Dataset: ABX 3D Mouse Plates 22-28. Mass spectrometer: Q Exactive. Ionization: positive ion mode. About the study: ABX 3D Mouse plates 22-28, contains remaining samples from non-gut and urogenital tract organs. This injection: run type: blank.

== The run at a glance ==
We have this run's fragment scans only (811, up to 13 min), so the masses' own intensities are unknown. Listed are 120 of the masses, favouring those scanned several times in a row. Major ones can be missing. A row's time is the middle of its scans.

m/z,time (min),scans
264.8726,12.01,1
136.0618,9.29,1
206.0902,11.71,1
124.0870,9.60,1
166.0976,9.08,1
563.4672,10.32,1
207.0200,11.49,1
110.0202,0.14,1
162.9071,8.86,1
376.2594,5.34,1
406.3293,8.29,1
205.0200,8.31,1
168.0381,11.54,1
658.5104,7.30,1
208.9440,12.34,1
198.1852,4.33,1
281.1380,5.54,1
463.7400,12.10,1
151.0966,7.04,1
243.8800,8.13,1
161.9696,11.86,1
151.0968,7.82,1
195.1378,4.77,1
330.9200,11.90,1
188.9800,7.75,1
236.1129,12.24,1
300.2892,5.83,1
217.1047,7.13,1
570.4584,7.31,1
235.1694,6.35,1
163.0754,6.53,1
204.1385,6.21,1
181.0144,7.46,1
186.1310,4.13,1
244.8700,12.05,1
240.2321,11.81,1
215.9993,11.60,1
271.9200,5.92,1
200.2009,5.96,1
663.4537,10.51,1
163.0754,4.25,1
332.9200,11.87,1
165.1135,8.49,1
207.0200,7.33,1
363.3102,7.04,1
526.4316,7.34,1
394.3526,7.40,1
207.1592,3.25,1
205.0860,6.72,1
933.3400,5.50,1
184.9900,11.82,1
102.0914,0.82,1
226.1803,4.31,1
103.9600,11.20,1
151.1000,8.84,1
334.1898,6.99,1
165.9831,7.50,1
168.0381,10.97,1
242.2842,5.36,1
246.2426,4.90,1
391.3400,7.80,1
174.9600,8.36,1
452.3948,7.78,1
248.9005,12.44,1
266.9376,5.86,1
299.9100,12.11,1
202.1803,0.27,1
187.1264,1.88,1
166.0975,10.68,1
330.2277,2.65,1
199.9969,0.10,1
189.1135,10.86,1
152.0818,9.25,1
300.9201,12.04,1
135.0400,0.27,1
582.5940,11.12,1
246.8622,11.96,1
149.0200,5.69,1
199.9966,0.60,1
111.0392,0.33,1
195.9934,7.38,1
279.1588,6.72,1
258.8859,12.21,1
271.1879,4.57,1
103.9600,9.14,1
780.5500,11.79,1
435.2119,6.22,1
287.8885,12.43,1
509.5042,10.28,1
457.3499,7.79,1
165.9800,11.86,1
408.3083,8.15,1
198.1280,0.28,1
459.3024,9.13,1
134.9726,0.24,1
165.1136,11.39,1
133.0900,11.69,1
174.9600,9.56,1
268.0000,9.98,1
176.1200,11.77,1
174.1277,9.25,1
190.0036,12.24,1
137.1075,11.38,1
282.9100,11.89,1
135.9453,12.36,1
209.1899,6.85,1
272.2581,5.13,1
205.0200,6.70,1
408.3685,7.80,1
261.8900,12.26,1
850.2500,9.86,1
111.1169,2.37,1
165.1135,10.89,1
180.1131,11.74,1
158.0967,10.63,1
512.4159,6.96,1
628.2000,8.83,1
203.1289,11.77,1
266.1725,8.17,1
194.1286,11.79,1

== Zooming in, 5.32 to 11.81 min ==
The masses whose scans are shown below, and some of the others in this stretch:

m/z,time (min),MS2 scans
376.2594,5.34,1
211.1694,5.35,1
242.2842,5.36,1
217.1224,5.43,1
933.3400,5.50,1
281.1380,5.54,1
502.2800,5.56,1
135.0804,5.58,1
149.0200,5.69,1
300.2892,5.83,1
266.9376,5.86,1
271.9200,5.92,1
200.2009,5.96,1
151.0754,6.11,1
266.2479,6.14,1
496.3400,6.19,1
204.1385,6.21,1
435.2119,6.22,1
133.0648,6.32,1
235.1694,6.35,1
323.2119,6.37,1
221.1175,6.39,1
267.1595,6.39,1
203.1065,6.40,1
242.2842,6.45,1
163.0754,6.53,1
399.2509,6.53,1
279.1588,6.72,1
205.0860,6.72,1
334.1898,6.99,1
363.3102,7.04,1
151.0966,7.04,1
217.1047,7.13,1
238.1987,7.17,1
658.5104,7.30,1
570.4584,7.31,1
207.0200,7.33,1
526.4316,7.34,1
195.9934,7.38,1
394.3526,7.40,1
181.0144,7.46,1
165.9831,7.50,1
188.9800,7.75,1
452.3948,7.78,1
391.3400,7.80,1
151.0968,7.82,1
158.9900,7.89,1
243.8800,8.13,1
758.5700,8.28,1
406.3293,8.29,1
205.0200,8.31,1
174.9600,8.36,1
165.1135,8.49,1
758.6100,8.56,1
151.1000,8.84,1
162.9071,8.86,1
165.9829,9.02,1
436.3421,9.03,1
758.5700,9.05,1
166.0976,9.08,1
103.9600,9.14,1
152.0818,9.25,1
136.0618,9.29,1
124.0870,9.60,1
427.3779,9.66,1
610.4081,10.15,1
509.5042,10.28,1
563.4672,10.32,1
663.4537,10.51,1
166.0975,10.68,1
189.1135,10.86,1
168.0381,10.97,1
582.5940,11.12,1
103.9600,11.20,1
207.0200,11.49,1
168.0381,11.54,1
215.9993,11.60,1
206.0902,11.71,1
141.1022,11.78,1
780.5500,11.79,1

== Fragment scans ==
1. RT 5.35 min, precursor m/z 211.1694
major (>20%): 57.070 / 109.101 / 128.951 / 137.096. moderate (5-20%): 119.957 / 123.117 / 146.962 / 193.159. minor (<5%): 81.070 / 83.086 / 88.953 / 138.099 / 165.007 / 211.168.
Composition C13H23O2+; not identified further.
Peak assignments:
  m/z 211.168 precursor
  m/z 193.159 C13H21O+ (H2O lost)
  m/z 137.096 C9H13O+ (C4H10O lost)
  m/z 123.117 C9H15+ (C4H8O2 lost)
  m/z 109.101 C8H13+
  m/z 81.070 C6H9+
  m/z 57.070 C4H9+

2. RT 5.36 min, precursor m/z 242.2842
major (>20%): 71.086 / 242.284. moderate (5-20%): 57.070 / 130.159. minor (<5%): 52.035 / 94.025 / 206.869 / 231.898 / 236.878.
Composition C16H36N+; not identified further. Class: Organonitrogen compounds.
Peak assignments:
  m/z 242.284 precursor
  m/z 130.159 C8H20N+
  m/z 71.086 C5H11+
  m/z 57.070 C4H9+

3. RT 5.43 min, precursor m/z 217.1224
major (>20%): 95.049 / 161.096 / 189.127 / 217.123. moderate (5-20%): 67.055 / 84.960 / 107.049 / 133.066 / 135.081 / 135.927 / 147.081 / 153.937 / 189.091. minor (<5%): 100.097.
Composition C14H17O2+; not identified further.
Peak assignments:
  m/z 217.123 precursor
  m/z 189.127 C13H17O+ (CO lost)
  m/z 189.091 C12H13O2+ (C2H4 lost)
  m/z 161.096 C11H13O+ (C3H4O lost)
  m/z 147.081 C10H11O+ (C4H6O lost)
  m/z 135.081 C9H11O+ (C5H6O lost)
  m/z 133.066 C9H9O+ (C5H8O lost)
  m/z 107.049 C7H7O+
  m/z 95.049 C6H7O+
  m/z 67.055 C5H7+

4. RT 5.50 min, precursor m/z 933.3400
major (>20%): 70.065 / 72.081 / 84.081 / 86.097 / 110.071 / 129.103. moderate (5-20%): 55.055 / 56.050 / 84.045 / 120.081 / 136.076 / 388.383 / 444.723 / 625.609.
No confident formula. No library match.

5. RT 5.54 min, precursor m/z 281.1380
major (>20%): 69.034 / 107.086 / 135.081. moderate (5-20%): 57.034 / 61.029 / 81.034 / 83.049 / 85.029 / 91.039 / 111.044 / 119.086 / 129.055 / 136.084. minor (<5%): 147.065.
Composition C15H21O5+; not identified further.
Ranked candidates for C15H22O6 [M+H-H2O]+:
  0.27 Cc1ccc(C2OC(CO)C(O)C(C(O)CO)O2)cc1C
  0.09 Cc1ccc(C2OCC(O)C(C(O)C(O)CO)O2)cc1C
  0.07 Cc1ccc(C2OCC(O)C(C(O)C(O)CO)O2)c(C)c1
  0.57 other
Peak assignments:
  m/z 147.065 C6H11O4+
  m/z 135.081 C9H11O+
  m/z 129.055 C6H9O3+
  m/z 119.086 C9H11+
  m/z 111.044 C6H7O2+
  m/z 107.086 C8H11+
  m/z 91.039 C3H7O3+
  m/z 85.029 C4H5O2+
  m/z 83.049 C5H7O+
  m/z 81.034 C5H5O+
  m/z 69.034 C4H5O+
  m/z 61.029 C2H5O2+
  m/z 57.034 C3H5O+

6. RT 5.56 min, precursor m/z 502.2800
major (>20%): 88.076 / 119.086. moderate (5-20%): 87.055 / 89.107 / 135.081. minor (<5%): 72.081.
Best formula C27H34F3N5O as [M+H]+; not identified further.
Peak assignments:
  m/z 135.081 C9H11O+
  m/z 119.086 C9H11+
  m/z 89.107 C4H13N2+
  m/z 88.076 C4H10NO+
  m/z 87.055 C3H7N2O+

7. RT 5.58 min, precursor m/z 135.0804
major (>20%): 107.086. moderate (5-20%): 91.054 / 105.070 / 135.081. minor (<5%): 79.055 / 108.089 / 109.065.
Composition C9H11O+; not identified further.
Peak assignments:
  m/z 135.081 precursor
  m/z 107.086 C8H11+ (CO lost)
  m/z 105.070 C8H9+ (CH2O lost)
  m/z 91.054 C7H7+ (C2H4O lost)

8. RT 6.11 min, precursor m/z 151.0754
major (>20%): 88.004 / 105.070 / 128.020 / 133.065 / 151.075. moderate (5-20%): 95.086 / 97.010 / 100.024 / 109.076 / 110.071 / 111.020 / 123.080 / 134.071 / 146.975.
Ion C9H11O2+, likely [M+H]+ of C9H10O2; structure open.
Peak assignments:
  m/z 151.075 precursor
  m/z 133.065 C9H9O+ (H2O lost)
  m/z 123.080 C8H11O+ (CO lost)
  m/z 105.070 C8H9+ (CH2O2 lost)
  m/z 95.086 C7H11+ (C2O2 lost)

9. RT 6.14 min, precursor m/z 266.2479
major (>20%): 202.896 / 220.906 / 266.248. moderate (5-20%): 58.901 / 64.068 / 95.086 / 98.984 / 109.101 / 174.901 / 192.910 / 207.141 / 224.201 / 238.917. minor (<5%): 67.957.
Mass differences fit C3H6 to 224.201. No confident formula. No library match.

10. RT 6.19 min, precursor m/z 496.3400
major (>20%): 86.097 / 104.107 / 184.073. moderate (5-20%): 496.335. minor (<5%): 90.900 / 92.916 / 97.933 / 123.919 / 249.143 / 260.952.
Fragments are those of a lysophosphatidylcholine. Mass fits LPC 16:0, C24H50NO7P, as [M+H]+.
Peak assignments:
  m/z 496.335 precursor
  m/z 184.073 C5H15NO4P+
  m/z 104.107 C5H14NO+
  m/z 86.097 C5H12N+

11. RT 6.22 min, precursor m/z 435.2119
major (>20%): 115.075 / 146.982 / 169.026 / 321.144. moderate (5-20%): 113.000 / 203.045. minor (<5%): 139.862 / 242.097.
Ion C18H37NaO8P+, likely [M+Na]+ of C18H37O8P; structure open.
Ranked candidates for C18H37O8P [M+Na]+:
  0.11 bis(2-butoxyethyl) 2-(4-oxobutoxy)ethyl phosphate, CCCCOCCOP(=O)(OCCOCCCC)OCCOCCCC=O
  0.08 CCCCOCCOP(=O)(OCCOCCCC)OCCOC(=O)CCC (in silico)
  0.03 CCCCOCCOP(=O)(OCCOCCCC)OCCOC(=O)C(C)C (in silico)
  0.78 other
Peak assignments:
  m/z 321.144 C12H27NaO6P+
  m/z 203.045 C6H13NaO4P+
  m/z 146.982 C2H5NaO4P+
  m/z 115.075 C6H11O2+

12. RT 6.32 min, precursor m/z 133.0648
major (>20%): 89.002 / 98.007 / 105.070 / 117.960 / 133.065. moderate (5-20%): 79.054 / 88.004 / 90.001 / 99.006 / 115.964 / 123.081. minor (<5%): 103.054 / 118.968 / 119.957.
Composition C9H9O+; not identified further. Class: Benzene and substituted derivatives.
Peak assignments:
  m/z 133.065 precursor
  m/z 105.070 C8H9+ (CO lost)
  m/z 79.054 C6H7+ (C3H2O lost)

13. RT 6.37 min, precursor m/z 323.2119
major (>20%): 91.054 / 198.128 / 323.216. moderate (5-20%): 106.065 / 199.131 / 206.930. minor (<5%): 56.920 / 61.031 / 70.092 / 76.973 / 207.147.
Ion C21H27N2O+, likely [M+H]+ of C21H26N2O; structure open. Class: Benzene and substituted derivatives.
Ranked candidates for C21H26N2O [M+H]+:
  0.34 3-Cyclohexyl-1,1-dibenzylurea, O=C(NC1CCCCC1)N(Cc1ccccc1)Cc1ccccc1
  0.66 other
Peak assignments:
  m/z 323.216 precursor
  m/z 198.128 C14H16N+
  m/z 106.065 C7H8N+
  m/z 91.054 C7H7+

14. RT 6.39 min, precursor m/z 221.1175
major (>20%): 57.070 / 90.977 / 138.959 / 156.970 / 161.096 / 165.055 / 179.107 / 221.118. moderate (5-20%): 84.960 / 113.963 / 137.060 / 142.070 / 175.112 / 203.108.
Composition C13H17O3+; not identified further.
Ranked candidates for C13H16O3 [M+H]+:
  0.11 1-(5-Acetyl-2-hydroxyphenyl)-3-methylbutan-1-one, CC(=O)c1ccc(O)c(C(=O)CC(C)C)c1
  0.89 other
Peak assignments:
  m/z 221.118 precursor
  m/z 179.107 C11H15O2+ (C2H2O lost)
  m/z 175.112 C12H15O+ (CH2O2 lost)
  m/z 165.055 C9H9O3+ (C4H8 lost)
  m/z 161.096 C11H13O+ (C2H4O2 lost)
  m/z 137.060 C8H9O2+ (C5H8O lost)
  m/z 57.070 C4H9+

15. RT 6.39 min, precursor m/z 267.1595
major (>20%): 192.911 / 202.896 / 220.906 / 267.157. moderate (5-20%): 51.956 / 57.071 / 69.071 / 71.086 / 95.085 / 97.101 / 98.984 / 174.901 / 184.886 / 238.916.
Reads as inorganic or metal-containing ion.

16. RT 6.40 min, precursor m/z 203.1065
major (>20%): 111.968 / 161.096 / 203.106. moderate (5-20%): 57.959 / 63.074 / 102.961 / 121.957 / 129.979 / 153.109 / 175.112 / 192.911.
Composition C13H15O2+; not identified further. A better scan would help confirm this.
Peak assignments:
  m/z 203.106 precursor
  m/z 175.112 C12H15O+ (CO lost)
  m/z 161.096 C11H13O+ (C2H2O lost)

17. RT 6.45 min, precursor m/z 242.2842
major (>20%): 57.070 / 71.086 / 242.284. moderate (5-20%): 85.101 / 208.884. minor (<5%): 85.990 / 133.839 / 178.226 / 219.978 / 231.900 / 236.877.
Composition C16H36N+; not identified further.
Peak assignments:
  m/z 242.284 precursor
  m/z 85.101 C6H13+
  m/z 71.086 C5H11+
  m/z 57.070 C4H9+

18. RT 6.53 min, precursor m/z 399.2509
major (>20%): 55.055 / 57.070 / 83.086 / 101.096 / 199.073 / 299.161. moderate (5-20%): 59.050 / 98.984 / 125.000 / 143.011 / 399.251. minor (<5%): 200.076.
C18H39O7P, seen as [M+H]+; assigned to Tri(butoxyethyl)phosphate, CCCCOCCOP(=O)(OCCOCCCC)OCCOCCCC.
Ranked candidates for C18H39O7P [M+H]+:
  0.97 Tri(butoxyethyl)phosphate, CCCCOCCOP(=O)(OCCOCCCC)OCCOCCCC
  0.03 other
Peak assignments:
  m/z 399.251 precursor
  m/z 299.161 C12H28O6P+ (piece *OP(=O)(OCCOCCCC)OCCOCCCC)
  m/z 199.073 C6H16O5P+
  m/z 143.011 C2H8O5P+
  m/z 125.000 C2H6O4P+
  m/z 101.096 C6H13O+ (piece *CCOCCCC)
  m/z 98.984 H4O4P+
  m/z 83.086 C6H11+
  m/z 59.050 C3H7O+
  m/z 57.070 C4H9+ (piece *CCCC)
  m/z 55.055 C4H7+

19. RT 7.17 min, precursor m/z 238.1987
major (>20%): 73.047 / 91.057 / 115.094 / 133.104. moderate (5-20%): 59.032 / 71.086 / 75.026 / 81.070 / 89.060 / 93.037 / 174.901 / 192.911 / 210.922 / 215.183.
No confident formula. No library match.

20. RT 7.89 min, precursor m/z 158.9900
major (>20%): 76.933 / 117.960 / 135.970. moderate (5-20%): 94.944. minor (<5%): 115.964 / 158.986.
Reads as inorganic or metal-containing ion.

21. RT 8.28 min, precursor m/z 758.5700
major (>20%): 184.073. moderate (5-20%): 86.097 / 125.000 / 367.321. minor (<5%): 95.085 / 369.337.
[M+H]+ of PC 34:2, C42H80NO8P (rule-based lipid annotation).
Peak assignments:
  m/z 367.321 C23H43O3+
  m/z 184.073 C5H15NO4P+
  m/z 125.000 C2H6O4P+
  m/z 86.097 C5H12N+

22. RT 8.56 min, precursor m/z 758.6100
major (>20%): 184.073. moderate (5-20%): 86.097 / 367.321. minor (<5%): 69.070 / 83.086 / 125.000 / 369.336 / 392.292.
Composition C43H85NO7P+; not identified further.
Peak assignments:
  m/z 392.292 C20H43NO4P+
  m/z 367.321 C23H43O3+
  m/z 184.073 C5H15NO4P+
  m/z 125.000 C2H6O4P+
  m/z 86.097 C5H12N+

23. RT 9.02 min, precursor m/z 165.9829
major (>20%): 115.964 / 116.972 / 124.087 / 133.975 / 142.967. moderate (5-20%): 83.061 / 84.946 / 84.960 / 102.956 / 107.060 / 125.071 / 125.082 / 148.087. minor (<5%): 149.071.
Reads as inorganic or metal-containing ion.

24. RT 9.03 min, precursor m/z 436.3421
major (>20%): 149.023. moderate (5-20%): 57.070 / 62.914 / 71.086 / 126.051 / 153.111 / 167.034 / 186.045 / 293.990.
Ion C26H46NO4+, likely [M+NH4]+ of C26H42O4; structure open. Class: Benzene and substituted derivatives.
Peak assignments:
  m/z 167.034 C8H7O4+
  m/z 149.023 C8H5O3+
  m/z 71.086 C5H11+
  m/z 57.070 C4H9+

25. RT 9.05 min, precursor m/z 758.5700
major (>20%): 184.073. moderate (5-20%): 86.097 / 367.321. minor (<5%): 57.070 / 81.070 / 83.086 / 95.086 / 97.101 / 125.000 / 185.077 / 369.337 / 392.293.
Fragments are those of a phosphatidylcholine. Mass fits PC 34:2, C42H80NO8P, as [M+H]+. Only the total of carbons and double bonds is known.
Peak assignments:
  m/z 369.337 C23H45O3+
  m/z 367.321 C23H43O3+
  m/z 184.073 C5H15NO4P+
  m/z 86.097 C5H12N+

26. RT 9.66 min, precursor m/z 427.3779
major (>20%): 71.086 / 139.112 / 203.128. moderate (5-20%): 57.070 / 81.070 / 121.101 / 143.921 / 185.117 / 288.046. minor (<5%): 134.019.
Ion C26H51O4+, likely [M+H]+ of C26H50O4; structure open.
Peak assignments:
  m/z 203.128 C10H19O4+
  m/z 185.117 C10H17O3+
  m/z 139.112 C9H15O+
  m/z 121.101 C9H13+
  m/z 81.070 C6H9+
  m/z 71.086 C5H11+
  m/z 57.070 C4H9+

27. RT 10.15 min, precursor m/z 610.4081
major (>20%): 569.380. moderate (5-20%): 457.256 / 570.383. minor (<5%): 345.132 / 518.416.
Composition C35H57NNaO6+; not identified further. This ion alone may not settle the call.
Peak assignments:
  m/z 569.380 C33H54NaO6+ (C2H3N lost)
  m/z 457.256 C25H38NaO6+

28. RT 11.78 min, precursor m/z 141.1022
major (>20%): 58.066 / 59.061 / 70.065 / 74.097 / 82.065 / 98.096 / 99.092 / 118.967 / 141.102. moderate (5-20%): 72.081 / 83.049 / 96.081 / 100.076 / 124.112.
Composition C7H13N2O+; not identified further.
Peak assignments:
  m/z 141.102 precursor
  m/z 100.076 C5H10NO+ (C2H3N lost)
  m/z 99.092 C5H11N2+ (C2H2O lost)
  m/z 98.096 C6H12N+ (HNCO lost)
  m/z 96.081 C6H10N+ (CH3NO lost)
  m/z 83.049 C5H7O+ (C2H6N2 lost)
  m/z 82.065 C5H8N+ (C2H5NO lost)
  m/z 74.097 C4H12N+ (C3HNO lost)
  m/z 72.081 C4H10N+ (C3H3NO lost)
  m/z 70.065 C4H8N+ (C3H5NO lost)
  m/z 59.061 C2H7N2+ (C5H6O lost)
  m/z 58.066 C3H8N+ (C4H5NO lost)

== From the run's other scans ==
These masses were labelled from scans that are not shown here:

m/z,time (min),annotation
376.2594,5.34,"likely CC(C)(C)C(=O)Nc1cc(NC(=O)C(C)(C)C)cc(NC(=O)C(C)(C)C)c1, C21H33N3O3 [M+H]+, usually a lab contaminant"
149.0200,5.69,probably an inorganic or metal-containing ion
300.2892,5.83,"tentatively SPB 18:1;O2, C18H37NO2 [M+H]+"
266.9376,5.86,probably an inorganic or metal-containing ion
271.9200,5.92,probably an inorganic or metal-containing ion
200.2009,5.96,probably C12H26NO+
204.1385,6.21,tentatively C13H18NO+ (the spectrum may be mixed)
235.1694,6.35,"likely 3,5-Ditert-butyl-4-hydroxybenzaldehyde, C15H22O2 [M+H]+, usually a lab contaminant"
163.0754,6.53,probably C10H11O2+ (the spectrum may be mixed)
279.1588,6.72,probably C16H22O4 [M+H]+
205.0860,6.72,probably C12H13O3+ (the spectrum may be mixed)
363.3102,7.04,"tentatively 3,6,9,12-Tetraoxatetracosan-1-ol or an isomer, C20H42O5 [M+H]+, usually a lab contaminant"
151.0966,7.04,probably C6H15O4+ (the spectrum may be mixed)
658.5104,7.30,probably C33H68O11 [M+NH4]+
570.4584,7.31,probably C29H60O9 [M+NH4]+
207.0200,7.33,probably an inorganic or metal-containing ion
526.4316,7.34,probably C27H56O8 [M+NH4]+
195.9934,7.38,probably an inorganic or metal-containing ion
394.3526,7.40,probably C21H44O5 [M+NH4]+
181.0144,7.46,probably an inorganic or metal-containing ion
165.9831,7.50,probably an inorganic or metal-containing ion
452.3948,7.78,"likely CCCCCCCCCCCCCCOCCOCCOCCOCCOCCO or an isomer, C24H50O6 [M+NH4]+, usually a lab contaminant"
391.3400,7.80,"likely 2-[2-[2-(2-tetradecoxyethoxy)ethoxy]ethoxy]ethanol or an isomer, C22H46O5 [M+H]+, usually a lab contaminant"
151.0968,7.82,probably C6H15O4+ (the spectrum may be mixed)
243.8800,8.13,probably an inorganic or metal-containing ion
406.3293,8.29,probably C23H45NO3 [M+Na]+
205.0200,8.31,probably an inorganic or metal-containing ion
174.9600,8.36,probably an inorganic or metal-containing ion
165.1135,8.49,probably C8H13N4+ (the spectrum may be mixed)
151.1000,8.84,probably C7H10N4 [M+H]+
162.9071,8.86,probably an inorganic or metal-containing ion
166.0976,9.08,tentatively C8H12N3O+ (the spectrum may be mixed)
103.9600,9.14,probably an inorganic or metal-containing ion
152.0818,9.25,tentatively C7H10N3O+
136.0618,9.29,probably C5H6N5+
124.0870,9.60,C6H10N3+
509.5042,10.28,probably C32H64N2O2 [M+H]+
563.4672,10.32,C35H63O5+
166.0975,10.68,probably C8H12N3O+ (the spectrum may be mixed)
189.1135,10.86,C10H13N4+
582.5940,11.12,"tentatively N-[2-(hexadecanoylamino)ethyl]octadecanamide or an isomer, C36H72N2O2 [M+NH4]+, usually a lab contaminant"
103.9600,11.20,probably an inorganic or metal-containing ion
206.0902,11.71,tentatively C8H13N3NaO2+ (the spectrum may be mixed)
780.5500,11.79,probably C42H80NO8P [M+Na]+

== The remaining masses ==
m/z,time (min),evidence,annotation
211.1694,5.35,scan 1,C13H23O2+
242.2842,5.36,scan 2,C16H36N+
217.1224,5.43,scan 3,C14H17O2+
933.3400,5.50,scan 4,unknown
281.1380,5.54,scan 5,C15H21O5+
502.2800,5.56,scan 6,probably C27H34F3N5O [M+H]+
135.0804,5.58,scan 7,C9H11O+
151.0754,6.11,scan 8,probably C9H10O2 [M+H]+
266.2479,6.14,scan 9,unknown
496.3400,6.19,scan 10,"LPC 16:0, C24H50NO7P [M+H]+"
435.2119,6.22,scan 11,probably C18H37O8P [M+Na]+
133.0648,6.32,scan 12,C9H9O+
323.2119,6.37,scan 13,probably C21H26N2O [M+H]+
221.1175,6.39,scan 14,C13H17O3+
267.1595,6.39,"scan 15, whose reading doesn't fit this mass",unknown
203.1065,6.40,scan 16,probably C13H15O2+
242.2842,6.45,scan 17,C16H36N+
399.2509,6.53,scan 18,"Tri(butoxyethyl)phosphate, C18H39O7P [M+H]+, usually a lab contaminant"
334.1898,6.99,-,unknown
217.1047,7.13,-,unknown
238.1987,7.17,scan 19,unknown
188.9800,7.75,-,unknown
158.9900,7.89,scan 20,probably an inorganic or metal-containing ion
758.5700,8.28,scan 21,"PC 34:2, C42H80NO8P [M+H]+"
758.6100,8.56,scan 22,C43H85NO7P+
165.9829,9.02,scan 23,probably an inorganic or metal-containing ion
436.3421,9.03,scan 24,probably C26H42O4 [M+NH4]+
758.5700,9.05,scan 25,"PC 34:2, C42H80NO8P [M+H]+"
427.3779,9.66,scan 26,probably C26H50O4 [M+H]+
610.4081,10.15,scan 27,probably C35H57NNaO6+
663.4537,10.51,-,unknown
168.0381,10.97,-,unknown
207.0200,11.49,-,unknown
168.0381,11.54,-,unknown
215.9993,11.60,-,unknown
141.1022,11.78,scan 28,C7H13N2O+